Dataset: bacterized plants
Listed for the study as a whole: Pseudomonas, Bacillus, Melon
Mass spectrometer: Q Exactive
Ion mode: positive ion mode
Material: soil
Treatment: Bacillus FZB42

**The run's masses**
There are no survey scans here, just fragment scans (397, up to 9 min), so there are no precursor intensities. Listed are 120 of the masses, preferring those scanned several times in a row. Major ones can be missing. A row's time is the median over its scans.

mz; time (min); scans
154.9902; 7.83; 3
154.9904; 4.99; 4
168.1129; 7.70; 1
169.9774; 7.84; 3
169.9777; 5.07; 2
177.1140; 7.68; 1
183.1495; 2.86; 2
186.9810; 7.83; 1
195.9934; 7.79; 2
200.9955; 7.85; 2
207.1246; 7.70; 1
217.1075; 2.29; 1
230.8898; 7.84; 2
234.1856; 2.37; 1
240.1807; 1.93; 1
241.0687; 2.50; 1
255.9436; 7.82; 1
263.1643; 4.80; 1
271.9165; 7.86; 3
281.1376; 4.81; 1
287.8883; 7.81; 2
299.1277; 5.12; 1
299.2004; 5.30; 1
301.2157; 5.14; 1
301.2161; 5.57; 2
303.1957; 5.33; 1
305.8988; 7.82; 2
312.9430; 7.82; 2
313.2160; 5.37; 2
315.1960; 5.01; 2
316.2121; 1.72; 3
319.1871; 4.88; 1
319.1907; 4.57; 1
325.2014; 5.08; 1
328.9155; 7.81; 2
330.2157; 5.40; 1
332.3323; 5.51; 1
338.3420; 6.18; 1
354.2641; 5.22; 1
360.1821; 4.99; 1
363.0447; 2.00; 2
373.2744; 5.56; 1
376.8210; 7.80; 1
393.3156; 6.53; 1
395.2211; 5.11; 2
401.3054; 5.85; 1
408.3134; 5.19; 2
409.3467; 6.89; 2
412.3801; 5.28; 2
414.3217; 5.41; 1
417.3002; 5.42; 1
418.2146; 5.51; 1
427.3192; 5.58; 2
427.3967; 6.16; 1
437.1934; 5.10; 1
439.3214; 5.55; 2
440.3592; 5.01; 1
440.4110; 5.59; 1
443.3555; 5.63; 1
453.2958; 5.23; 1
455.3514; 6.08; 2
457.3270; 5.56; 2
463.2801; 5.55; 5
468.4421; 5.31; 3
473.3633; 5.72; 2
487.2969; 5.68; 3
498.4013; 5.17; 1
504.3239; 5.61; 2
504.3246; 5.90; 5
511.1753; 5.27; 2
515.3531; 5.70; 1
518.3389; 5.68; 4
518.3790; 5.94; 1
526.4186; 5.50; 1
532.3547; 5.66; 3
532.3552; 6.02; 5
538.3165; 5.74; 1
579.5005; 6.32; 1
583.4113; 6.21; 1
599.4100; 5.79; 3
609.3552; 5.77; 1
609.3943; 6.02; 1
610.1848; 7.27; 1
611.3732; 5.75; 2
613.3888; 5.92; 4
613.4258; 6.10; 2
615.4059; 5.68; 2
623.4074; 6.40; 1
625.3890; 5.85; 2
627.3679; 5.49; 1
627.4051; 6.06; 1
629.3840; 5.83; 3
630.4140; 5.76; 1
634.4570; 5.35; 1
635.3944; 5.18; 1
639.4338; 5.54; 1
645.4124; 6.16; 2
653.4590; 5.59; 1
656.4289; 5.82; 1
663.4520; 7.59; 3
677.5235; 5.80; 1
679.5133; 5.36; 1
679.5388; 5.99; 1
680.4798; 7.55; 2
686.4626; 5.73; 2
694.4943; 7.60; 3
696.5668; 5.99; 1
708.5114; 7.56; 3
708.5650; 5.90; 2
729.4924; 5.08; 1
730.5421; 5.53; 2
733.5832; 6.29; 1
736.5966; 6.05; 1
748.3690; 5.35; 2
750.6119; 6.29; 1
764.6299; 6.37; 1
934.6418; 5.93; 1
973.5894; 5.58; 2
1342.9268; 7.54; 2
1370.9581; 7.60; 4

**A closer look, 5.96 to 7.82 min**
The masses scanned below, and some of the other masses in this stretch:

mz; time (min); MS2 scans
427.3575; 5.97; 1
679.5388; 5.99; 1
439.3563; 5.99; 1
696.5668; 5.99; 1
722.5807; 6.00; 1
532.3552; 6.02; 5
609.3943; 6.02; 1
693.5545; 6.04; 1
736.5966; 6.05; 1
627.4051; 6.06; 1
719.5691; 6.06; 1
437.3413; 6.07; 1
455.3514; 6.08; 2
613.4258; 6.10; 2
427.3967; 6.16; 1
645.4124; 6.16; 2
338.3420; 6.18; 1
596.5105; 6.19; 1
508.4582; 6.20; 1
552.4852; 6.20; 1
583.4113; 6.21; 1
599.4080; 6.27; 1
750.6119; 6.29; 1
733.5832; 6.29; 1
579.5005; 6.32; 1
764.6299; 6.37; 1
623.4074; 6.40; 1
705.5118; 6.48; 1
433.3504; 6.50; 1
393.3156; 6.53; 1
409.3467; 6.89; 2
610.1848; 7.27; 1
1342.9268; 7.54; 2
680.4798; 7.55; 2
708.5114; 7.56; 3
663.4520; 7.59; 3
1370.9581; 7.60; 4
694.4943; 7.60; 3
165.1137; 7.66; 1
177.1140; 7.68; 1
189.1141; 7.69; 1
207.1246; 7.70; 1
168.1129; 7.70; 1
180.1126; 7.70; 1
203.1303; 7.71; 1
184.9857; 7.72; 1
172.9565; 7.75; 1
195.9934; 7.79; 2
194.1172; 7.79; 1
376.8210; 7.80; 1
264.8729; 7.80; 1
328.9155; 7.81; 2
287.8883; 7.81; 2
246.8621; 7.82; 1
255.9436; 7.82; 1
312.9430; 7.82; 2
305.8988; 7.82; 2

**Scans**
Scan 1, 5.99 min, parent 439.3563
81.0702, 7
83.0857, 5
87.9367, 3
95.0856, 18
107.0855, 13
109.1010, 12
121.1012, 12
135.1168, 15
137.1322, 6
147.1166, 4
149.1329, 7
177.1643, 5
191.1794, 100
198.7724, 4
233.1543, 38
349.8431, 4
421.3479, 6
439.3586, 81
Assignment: Ion formula C30H47O2+; adduct and structure open. Class: Prenol lipids.
Annotated peaks: m/z 439.3586 C30H47O2+ precursor; m/z 421.3479 C30H45O+; m/z 233.1543 C15H21O2+; m/z 191.1794 C14H23+; m/z 177.1643 C13H21+; m/z 149.1329 C11H17+; m/z 137.1322 C10H17+; m/z 135.1168 C10H15+; m/z 121.1012 C9H13+; m/z 109.1010 C8H13+; m/z 107.0855 C8H11+; m/z 95.0856 C7H11+; m/z 83.0857 C6H11+; m/z 81.0702 C6H9+

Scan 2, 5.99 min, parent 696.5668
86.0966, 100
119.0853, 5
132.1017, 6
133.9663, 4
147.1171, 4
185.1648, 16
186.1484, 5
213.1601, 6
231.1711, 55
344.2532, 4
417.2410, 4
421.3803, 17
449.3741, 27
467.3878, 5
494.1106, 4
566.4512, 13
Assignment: C38H74N5O6+; most likely C38H70N4O6 as [M+NH4]+. No structure assigned.
Annotated peaks: m/z 467.3878 C27H51N2O4+; m/z 421.3803 C26H49N2O2+; m/z 344.2532 C17H34N3O4+; m/z 231.1711 C11H23N2O3+; m/z 213.1601 C11H21N2O2+; m/z 186.1484 C10H20NO2+; m/z 185.1648 C10H21N2O+; m/z 132.1017 C6H14NO2+; m/z 119.0853 C9H11+; m/z 86.0966 C5H12N+

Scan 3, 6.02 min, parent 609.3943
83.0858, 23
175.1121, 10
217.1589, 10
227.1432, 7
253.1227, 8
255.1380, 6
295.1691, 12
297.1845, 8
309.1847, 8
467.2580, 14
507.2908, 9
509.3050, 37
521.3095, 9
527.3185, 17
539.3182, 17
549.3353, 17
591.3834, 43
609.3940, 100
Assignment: Mass differences fit H2O to 591.3834. Small ions: 83.0858 C6H11+. Candidate ion formulas, none certain: C41H53O4+, score 0.49; C36H53N2O6+, score 0.12.

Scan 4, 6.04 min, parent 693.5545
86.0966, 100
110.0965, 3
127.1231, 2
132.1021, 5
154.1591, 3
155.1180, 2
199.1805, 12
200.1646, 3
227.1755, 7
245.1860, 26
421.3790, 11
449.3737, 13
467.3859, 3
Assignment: C39H73N4O6+; most likely C39H72N4O6 as [M+H]+. No structure assigned. Class: Peptidomimetics.
Annotated peaks: m/z 245.1860 C12H25N2O3+; m/z 227.1755 C12H23N2O2+; m/z 199.1805 C11H23N2O+; m/z 132.1021 C6H14NO2+; m/z 86.0966 C5H12N+

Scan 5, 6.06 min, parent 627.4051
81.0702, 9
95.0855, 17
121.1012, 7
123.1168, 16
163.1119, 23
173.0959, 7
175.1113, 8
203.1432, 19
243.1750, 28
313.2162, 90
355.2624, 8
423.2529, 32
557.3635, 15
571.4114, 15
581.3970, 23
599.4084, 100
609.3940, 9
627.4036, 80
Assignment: Mass differences fit CO to 599.4084, CH2O2 to 581.3970. Candidate ion formulas, none certain: C41H55O5+, score 0.65; C36H55N2O7+, score 0.17. Top candidate: [M+H]+ of C41H54O5. Assuming C41H55O5+: fragment formulas: 609.3940 C41H53O4+, 599.4084 C40H55O4+, 581.3970 C40H53O3+, 571.4114 C39H55O3+, 557.3635 C37H49O4+, 423.2529 C27H35O4+, 355.2624 C24H35O2+, 313.2162 C21H29O2+, 243.1750 C17H23O+, 203.1432 C14H19O+, 175.1113 C12H15O+, 173.0959 C12H13O+, 163.1119 C11H15O+, 123.1168 C9H15+, 121.1012 C9H13+, 95.0855 C7H11+, 81.0702 C6H9+.

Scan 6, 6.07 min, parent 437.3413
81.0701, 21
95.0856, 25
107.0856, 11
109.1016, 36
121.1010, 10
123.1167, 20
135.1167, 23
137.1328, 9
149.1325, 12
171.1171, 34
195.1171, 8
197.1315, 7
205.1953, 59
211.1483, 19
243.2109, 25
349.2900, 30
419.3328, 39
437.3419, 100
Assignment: Ion formula C30H45O2+; adduct and structure open.
Annotated peaks: m/z 437.3419 C30H45O2+ precursor; m/z 419.3328 C30H43O+; m/z 349.2900 C26H37+; m/z 243.2109 C18H27+; m/z 211.1483 C16H19+; m/z 205.1953 C15H25+; m/z 197.1315 C15H17+; m/z 195.1171 C15H15+; m/z 171.1171 C13H15+; m/z 149.1325 C11H17+; m/z 137.1328 C10H17+; m/z 135.1167 C10H15+; m/z 123.1167 C9H15+; m/z 121.1010 C9H13+; m/z 109.1016 C8H13+; m/z 107.0856 C8H11+; m/z 95.0856 C7H11+; m/z 81.0701 C6H9+

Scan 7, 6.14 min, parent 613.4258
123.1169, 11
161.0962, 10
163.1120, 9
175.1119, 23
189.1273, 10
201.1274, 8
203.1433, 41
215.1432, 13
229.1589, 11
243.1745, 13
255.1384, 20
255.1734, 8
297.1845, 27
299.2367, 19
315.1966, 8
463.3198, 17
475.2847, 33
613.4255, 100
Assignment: Best ion formula, uncertain: C41H57O4+. This scan alone may not settle the call.
Annotated peaks: m/z 613.4255 C41H57O4+ precursor; m/z 475.2847 C31H39O4+; m/z 463.3198 C31H43O3+; m/z 315.1966 C20H27O3+; m/z 299.2367 C21H31O+; m/z 297.1845 C20H25O2+; m/z 255.1734 C18H23O+; m/z 255.1384 C17H19O2+; m/z 243.1745 C17H23O+; m/z 229.1589 C16H21O+; m/z 215.1432 C15H19O+; m/z 203.1433 C14H19O+; m/z 201.1274 C14H17O+; m/z 189.1273 C13H17O+; m/z 175.1119 C12H15O+; m/z 163.1120 C11H15O+; m/z 161.0962 C11H13O+; m/z 123.1169 C9H15+

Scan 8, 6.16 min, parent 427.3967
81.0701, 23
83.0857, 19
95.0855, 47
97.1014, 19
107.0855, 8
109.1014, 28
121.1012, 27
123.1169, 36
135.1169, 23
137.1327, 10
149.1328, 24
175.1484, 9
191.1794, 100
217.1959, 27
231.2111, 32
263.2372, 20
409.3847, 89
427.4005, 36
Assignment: C30H51O+; most likely C30H50O as [M+H]+. No structure assigned.
Annotated peaks: m/z 409.3847 C30H49+; m/z 263.2372 C18H31O+; m/z 231.2111 C17H27+; m/z 217.1959 C16H25+; m/z 191.1794 C14H23+; m/z 175.1484 C13H19+; m/z 149.1328 C11H17+; m/z 137.1327 C10H17+; m/z 135.1169 C10H15+; m/z 123.1169 C9H15+; m/z 121.1012 C9H13+; m/z 109.1014 C8H13+; m/z 107.0855 C8H11+; m/z 97.1014 C7H13+; m/z 95.0855 C7H11+; m/z 83.0857 C6H11+; m/z 81.0701 C6H9+

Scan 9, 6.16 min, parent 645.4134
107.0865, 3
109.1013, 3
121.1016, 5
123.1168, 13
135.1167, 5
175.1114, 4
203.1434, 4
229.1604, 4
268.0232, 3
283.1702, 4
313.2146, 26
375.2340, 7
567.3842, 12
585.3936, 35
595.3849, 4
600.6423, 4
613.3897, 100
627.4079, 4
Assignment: Mass differences fit CH4O to 613.3897, C2H4O2 to 585.3936. Candidate ion formulas, none certain: C41H57O6+, score 0.13.

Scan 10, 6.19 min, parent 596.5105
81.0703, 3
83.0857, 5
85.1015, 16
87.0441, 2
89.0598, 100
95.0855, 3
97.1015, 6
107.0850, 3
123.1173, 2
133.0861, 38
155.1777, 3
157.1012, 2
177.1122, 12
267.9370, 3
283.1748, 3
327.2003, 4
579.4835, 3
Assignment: [M+NH4]+ of C32H66O8; a weak lead is CCCCCCCCCCCCCCCCCCOCCOCCOCCOCCOCCOCCOCCO or something close to it. Class: Organooxygen compounds.
Annotated peaks: m/z 97.1015 C7H13+; m/z 85.1015 C6H13+; m/z 83.0857 C6H11+

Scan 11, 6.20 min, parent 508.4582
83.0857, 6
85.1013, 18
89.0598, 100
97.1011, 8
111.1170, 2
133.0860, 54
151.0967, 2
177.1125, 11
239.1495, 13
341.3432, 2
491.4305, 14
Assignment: [M+NH4]+ of C28H58O6; a weak lead is 2-[2-[2-[2-(2-octadecoxyethoxy)ethoxy]ethoxy]ethoxy]ethanol, CCCCCCCCCCCCCCCCCCOCCOCCOCCOCCOCCO or something close to it. Class: Organooxygen compounds.
Annotated peaks: m/z 491.4305 C28H59O6+; m/z 239.1495 C10H23O6+; m/z 97.1011 C7H13+; m/z 85.1013 C6H13+; m/z 83.0857 C6H11+

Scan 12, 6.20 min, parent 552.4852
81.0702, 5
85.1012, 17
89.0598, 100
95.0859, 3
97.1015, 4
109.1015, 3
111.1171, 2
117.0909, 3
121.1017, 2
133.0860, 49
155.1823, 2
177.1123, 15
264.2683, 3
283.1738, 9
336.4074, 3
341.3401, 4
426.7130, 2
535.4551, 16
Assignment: [M+NH4]+ of C30H62O7; a weak lead is CCCCCCCCCCCCCCCCCCOCCOCCOCCOCCOCCOCCO or something close to it.
Annotated peaks: m/z 535.4551 C30H63O7+; m/z 283.1738 C12H27O7+; m/z 97.1015 C7H13+; m/z 85.1012 C6H13+; m/z 81.0702 C6H9+

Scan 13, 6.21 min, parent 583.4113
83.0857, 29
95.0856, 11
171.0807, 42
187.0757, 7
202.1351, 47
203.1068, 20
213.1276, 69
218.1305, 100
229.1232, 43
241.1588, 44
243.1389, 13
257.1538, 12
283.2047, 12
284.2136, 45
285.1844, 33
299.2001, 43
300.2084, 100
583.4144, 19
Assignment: C40H55O3+; most likely C40H54O3 as [M+H]+. No structure assigned.
Annotated peaks: m/z 583.4144 C40H55O3+ precursor; m/z 299.2001 C20H27O2+; m/z 285.1844 C19H25O2+; m/z 283.2047 C20H27O+; m/z 257.1538 C17H21O2+; m/z 243.1389 C16H19O2+; m/z 241.1588 C17H21O+; m/z 229.1232 C15H17O2+; m/z 213.1276 C15H17O+; m/z 203.1068 C13H15O2+; m/z 187.0757 C12H11O2+; m/z 171.0807 C12H11O+; m/z 95.0856 C7H11+; m/z 83.0857 C6H11+
Candidates for C40H54O3 [M+H]+, with the chance of each: CC(C)c1cc2c(cc1O)C1(C)CCCC(C)(C)C1C(Oc1cc3c(cc1C(C)C)C=CC1C(C)(C)CCCC31C)C2=O (in silico), p=0.11; not listed, p=0.89

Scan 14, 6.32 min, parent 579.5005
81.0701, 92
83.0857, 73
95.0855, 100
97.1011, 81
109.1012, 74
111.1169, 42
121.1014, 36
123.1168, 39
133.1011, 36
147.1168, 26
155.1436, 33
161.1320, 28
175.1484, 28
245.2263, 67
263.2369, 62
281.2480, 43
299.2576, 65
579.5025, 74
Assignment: Ion formula C36H67O5+; adduct and structure open. Another ion of the same compound would help confirm this.
Annotated peaks: m/z 579.5025 C36H67O5+ precursor; m/z 299.2576 C18H35O3+; m/z 281.2480 C18H33O2+; m/z 263.2369 C18H31O+; m/z 245.2263 C18H29+; m/z 175.1484 C13H19+; m/z 161.1320 C12H17+; m/z 155.1436 C10H19O+; m/z 147.1168 C11H15+; m/z 133.1011 C10H13+; m/z 123.1168 C9H15+; m/z 121.1014 C9H13+; m/z 111.1169 C8H15+; m/z 109.1012 C8H13+; m/z 97.1011 C7H13+; m/z 95.0855 C7H11+; m/z 83.0857 C6H11+; m/z 81.0701 C6H9+

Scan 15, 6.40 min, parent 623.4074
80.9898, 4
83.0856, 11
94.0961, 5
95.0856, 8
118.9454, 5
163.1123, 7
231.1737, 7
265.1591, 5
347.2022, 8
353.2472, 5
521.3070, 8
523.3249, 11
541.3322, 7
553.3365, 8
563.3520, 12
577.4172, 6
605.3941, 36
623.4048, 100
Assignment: Mass differences fit H2O to 605.3941. Small ions: 83.0856 C6H11+. Candidate ion formulas, none certain: C37H55N2O6+, score 0.40.

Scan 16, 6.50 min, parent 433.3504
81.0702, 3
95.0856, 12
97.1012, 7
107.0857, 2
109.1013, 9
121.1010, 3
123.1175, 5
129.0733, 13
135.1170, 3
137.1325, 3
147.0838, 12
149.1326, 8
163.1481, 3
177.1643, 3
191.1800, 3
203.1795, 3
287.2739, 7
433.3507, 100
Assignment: Small ions: 123.1175 C9H15+, 97.1012 C7H13+. Candidate ion formulas, none certain: C28H49OS+, score 0.32.

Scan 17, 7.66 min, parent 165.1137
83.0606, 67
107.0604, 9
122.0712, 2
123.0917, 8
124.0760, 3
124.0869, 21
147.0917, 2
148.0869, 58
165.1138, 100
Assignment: Ion formula C8H13N4+; adduct and structure open.
Annotated peaks: m/z 165.1138 C8H13N4+ precursor; m/z 148.0869 C8H10N3+; m/z 124.0869 C6H10N3+; m/z 123.0917 C7H11N2+; m/z 107.0604 C6H7N2+; m/z 83.0606 C4H7N2+

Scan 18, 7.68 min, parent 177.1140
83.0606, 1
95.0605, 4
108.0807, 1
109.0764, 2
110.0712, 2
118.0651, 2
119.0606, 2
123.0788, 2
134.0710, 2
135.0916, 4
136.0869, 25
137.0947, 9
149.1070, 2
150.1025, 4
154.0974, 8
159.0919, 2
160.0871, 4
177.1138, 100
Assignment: Ion formula C9H13N4+; adduct and structure open.
Annotated peaks: m/z 177.1138 C9H13N4+ precursor; m/z 160.0871 C9H10N3+; m/z 150.1025 C8H12N3+; m/z 136.0869 C7H10N3+; m/z 135.0916 C8H11N2+; m/z 134.0710 C7H8N3+; m/z 119.0606 C7H7N2+; m/z 118.0651 C8H8N+; m/z 110.0712 C5H8N3+; m/z 109.0764 C6H9N2+; m/z 108.0807 C7H10N+; m/z 95.0605 C5H7N2+; m/z 83.0606 C4H7N2+

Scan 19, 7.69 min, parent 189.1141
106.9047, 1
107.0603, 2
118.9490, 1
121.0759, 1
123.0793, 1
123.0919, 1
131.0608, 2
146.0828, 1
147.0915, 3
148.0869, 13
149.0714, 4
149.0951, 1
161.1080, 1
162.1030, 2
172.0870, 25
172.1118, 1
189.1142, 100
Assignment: Ion formula C10H13N4+; adduct and structure open.
Annotated peaks: m/z 189.1142 C10H13N4+ precursor; m/z 172.0870 C10H10N3+; m/z 162.1030 C9H12N3+; m/z 148.0869 C8H10N3+; m/z 147.0915 C9H11N2+; m/z 131.0608 C8H7N2+; m/z 107.0603 C6H7N2+

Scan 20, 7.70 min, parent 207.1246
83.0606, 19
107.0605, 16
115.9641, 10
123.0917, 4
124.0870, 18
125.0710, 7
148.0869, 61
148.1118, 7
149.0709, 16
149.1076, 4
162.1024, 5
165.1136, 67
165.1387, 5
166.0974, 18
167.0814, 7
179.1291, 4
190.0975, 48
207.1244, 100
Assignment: Ion formula C10H15N4O+; adduct and structure open.
Annotated peaks: m/z 207.1244 C10H15N4O+ precursor; m/z 190.0975 C10H12N3O+; m/z 179.1291 C9H15N4+; m/z 166.0974 C8H12N3O+; m/z 165.1136 C8H13N4+; m/z 162.1024 C9H12N3+; m/z 149.1076 C9H13N2+; m/z 149.0709 C8H9N2O+; m/z 148.0869 C8H10N3+; m/z 125.0710 C6H9N2O+; m/z 124.0870 C6H10N3+; m/z 123.0917 C7H11N2+; m/z 107.0605 C6H7N2+; m/z 83.0606 C4H7N2+

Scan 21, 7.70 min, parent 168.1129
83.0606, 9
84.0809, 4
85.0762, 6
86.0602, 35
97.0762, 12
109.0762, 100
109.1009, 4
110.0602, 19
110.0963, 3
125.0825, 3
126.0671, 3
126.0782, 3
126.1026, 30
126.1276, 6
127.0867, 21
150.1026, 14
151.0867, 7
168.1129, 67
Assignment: C8H14N3O+; most likely C8H13N3O as [M+H]+. No structure assigned.
Annotated peaks: m/z 168.1129 C8H14N3O+ precursor; m/z 151.0867 C8H11N2O+; m/z 150.1026 C8H12N3+; m/z 127.0867 C6H11N2O+; m/z 126.1026 C6H12N3+; m/z 110.0602 C6H8NO+; m/z 109.0762 C6H9N2+; m/z 97.0762 C5H9N2+; m/z 86.0602 C4H8NO+; m/z 85.0762 C4H9N2+; m/z 83.0606 C4H7N2+

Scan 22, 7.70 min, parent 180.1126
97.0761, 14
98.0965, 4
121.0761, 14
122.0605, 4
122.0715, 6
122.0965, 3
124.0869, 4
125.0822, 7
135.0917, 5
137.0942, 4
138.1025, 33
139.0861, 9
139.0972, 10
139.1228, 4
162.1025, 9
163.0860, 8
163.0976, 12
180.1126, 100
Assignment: C9H14N3O+; most likely C9H13N3O as [M+H]+. No structure assigned.
Annotated peaks: m/z 180.1126 C9H14N3O+ precursor; m/z 163.0860 C9H11N2O+; m/z 162.1025 C9H12N3+; m/z 139.0861 C7H11N2O+; m/z 138.1025 C7H12N3+; m/z 135.0917 C8H11N2+; m/z 124.0869 C6H10N3+; m/z 122.0965 C8H12N+; m/z 122.0715 C6H8N3+; m/z 122.0605 C7H8NO+; m/z 121.0761 C7H9N2+; m/z 98.0965 C6H12N+; m/z 97.0761 C5H9N2+

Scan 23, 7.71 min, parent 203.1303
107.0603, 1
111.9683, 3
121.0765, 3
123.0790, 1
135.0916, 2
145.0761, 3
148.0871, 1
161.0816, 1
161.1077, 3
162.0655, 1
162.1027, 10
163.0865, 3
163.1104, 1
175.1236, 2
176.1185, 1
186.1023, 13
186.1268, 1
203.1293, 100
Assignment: Best ion formula, uncertain: C11H15N4+.
Annotated peaks: m/z 203.1293 C11H15N4+ precursor; m/z 186.1023 C11H12N3+; m/z 176.1185 C10H14N3+; m/z 162.1027 C9H12N3+; m/z 161.1077 C10H13N2+; m/z 161.0816 C8H9N4+; m/z 148.0871 C8H10N3+; m/z 145.0761 C9H9N2+; m/z 135.0916 C8H11N2+; m/z 121.0765 C7H9N2+; m/z 107.0603 C6H7N2+

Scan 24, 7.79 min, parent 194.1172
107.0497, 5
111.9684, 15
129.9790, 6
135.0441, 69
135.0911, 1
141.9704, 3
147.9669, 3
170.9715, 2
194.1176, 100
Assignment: Ion formula C11H16NO2+; adduct and structure open.
Annotated peaks: m/z 194.1176 C11H16NO2+ precursor; m/z 135.0441 C8H7O2+; m/z 107.0497 C7H7O+
Candidates for C11H16NO2 [M]+, with the chance of each: (4-carboxyphenyl)methyl-trimethylazanium, C[N+](C)(C)Cc1ccc(C(=O)O)cc1, p=0.37; not listed, p=0.63

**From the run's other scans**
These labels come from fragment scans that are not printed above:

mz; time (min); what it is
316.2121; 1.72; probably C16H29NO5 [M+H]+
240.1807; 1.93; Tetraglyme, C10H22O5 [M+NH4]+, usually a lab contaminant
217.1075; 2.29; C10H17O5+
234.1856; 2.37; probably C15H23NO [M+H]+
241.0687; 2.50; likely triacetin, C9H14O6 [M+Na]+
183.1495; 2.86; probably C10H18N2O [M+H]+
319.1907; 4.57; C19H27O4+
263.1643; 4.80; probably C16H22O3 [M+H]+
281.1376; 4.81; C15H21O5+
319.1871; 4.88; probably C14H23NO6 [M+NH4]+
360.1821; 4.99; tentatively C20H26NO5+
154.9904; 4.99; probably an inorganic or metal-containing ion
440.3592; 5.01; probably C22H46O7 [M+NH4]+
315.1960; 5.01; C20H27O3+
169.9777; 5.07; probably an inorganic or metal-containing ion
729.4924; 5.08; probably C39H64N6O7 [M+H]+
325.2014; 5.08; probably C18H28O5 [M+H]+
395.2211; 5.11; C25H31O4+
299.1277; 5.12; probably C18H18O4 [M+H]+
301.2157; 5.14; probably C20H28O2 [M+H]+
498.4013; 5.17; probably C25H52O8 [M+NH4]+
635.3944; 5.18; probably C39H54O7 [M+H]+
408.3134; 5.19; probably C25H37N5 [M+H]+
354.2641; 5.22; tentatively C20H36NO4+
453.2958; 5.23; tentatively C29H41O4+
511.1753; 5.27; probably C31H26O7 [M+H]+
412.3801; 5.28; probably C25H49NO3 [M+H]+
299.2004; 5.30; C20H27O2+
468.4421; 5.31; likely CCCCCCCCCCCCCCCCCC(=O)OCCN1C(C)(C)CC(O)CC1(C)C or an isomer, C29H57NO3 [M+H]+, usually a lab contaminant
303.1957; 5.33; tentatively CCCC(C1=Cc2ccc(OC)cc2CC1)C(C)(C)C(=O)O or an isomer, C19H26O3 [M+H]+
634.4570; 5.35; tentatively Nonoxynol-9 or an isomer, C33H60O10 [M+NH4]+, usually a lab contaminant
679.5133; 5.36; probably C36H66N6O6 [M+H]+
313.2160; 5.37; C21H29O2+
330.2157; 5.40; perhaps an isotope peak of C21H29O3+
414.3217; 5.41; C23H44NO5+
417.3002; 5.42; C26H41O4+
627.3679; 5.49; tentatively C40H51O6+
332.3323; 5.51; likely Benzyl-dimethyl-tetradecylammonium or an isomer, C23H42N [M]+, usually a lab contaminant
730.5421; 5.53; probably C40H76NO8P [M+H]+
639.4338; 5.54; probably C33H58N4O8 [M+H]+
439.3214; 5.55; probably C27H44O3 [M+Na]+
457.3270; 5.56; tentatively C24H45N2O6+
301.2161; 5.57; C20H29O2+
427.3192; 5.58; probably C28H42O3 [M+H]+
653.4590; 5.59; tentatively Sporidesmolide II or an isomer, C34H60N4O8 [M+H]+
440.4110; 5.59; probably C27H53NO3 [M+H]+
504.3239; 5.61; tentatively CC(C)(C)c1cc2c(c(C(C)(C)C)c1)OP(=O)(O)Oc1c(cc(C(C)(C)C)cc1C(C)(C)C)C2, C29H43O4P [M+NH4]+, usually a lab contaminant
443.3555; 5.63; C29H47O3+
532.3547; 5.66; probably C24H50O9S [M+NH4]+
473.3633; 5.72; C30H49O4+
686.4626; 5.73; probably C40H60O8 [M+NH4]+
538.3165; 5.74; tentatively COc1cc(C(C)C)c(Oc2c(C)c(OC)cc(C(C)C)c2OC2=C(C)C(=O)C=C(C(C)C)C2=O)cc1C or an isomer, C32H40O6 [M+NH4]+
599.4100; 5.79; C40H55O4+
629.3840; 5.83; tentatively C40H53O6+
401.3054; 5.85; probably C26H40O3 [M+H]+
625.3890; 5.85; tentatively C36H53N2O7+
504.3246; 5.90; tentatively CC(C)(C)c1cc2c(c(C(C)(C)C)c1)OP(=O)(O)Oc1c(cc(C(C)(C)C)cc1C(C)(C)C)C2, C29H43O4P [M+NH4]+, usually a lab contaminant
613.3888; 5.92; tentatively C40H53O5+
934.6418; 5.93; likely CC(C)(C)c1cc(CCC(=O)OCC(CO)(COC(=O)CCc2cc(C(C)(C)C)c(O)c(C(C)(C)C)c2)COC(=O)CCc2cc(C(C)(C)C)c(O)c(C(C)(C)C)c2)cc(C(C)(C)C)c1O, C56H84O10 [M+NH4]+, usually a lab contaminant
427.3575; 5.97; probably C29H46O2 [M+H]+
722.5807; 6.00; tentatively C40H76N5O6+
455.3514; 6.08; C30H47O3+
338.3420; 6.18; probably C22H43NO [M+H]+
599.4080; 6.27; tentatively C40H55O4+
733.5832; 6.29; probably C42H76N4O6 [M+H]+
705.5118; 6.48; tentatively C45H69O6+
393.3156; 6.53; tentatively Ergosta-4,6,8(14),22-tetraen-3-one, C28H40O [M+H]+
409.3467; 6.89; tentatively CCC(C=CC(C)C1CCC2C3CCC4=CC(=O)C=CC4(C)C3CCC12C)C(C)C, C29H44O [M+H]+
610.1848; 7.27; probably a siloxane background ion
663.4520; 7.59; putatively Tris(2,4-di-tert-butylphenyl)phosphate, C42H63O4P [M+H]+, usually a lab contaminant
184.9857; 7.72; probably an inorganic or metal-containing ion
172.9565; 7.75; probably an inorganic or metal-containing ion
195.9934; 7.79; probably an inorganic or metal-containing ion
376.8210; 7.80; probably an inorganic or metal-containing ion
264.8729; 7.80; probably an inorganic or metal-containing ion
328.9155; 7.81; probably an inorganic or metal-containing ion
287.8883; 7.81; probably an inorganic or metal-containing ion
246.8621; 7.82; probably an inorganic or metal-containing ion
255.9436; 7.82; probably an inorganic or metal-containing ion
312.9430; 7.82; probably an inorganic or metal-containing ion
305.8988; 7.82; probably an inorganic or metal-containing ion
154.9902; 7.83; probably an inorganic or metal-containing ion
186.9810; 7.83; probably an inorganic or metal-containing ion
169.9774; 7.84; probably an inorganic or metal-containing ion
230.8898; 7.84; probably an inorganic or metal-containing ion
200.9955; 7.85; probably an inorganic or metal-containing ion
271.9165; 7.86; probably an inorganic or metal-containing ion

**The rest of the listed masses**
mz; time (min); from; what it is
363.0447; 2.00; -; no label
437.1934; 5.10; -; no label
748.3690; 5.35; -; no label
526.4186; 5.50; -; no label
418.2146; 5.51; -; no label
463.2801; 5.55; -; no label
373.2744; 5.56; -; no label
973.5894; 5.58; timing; probably [2M+H]+ of the molecule that gives 504.3239 (C29H43O4P), usually a lab contaminant
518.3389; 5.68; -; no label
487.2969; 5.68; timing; probably [M+H]+ of the molecule that gives 504.3239 (C29H43O4P), usually a lab contaminant
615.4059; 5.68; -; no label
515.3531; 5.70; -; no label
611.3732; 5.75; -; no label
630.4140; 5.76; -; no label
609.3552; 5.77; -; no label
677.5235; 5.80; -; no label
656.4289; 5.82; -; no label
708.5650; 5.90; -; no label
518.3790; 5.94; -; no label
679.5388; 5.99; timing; probably [M+H]+ of the molecule that gives 696.5668 (C38H70N4O6)
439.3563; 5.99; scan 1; C30H47O2+
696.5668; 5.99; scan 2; probably C38H70N4O6 [M+NH4]+
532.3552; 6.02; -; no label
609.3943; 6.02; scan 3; no label
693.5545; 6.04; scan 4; probably C39H72N4O6 [M+H]+
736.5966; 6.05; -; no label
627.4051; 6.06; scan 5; no label
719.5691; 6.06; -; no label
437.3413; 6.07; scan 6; C30H45O2+
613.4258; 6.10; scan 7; tentatively C41H57O4+
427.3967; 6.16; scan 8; probably C30H50O [M+H]+
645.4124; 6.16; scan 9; no label
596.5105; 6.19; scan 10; tentatively CCCCCCCCCCCCCCCCCCOCCOCCOCCOCCOCCOCCOCCO or an isomer, C32H66O8 [M+NH4]+, usually a lab contaminant
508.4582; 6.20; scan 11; tentatively 2-[2-[2-[2-(2-octadecoxyethoxy)ethoxy]ethoxy]ethoxy]ethanol or an isomer, C28H58O6 [M+NH4]+, usually a lab contaminant
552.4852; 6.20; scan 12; tentatively CCCCCCCCCCCCCCCCCCOCCOCCOCCOCCOCCOCCO or an isomer, C30H62O7 [M+NH4]+, usually a lab contaminant
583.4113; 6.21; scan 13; probably C40H54O3 [M+H]+
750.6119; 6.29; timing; probably [M+NH4]+ of the molecule that gives 733.5832 (C42H76N4O6)
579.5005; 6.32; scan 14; probably C36H67O5+
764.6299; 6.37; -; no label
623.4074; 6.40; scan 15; no label
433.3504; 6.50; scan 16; no label
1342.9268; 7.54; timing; probably [2M+NH4]+ of the molecule that gives 663.4520 (putatively Tris(2,4-di-tert-butylphenyl)phosphate), usually a lab contaminant
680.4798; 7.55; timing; probably [M+NH4]+ of the molecule that gives 663.4520 (putatively Tris(2,4-di-tert-butylphenyl)phosphate), usually a lab contaminant
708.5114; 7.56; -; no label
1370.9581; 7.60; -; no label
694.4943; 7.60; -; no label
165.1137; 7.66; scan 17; C8H13N4+
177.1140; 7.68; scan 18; C9H13N4+
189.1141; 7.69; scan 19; C10H13N4+
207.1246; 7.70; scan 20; C10H15N4O+
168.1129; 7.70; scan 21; probably C8H13N3O [M+H]+
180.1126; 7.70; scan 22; probably C9H13N3O [M+H]+
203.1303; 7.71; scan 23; tentatively C11H15N4+
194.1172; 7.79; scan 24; C11H16NO2+

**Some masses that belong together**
- At 5.61 min, 3 masses probably come from one molecule, tentatively CC(C)(C)c1cc2c(c(C(C)(C)C)c1)OP(=O)(O)Oc1c(cc(C(C)(C)C)cc1C(C)(C)C)C2 (C29H43O4P), usually a lab contaminant: 504.3239 [M+NH4]+, 487.2969 [M+H]+ and 973.5894 [2M+H]+.
- At 5.99 min, 2 masses probably come from one molecule, C38H70N4O6: 696.5668 [M+NH4]+ and 679.5388 [M+H]+.
- At 6.29 min, 2 masses probably come from one molecule, C42H76N4O6: 733.5832 [M+H]+ and 750.6119 [M+NH4]+.
- At 7.59 min, 3 masses probably come from one molecule, putatively Tris(2,4-di-tert-butylphenyl)phosphate (C42H63O4P), usually a lab contaminant: 663.4520 [M+H]+, 680.4798 [M+NH4]+ and 1342.9268 [2M+NH4]+.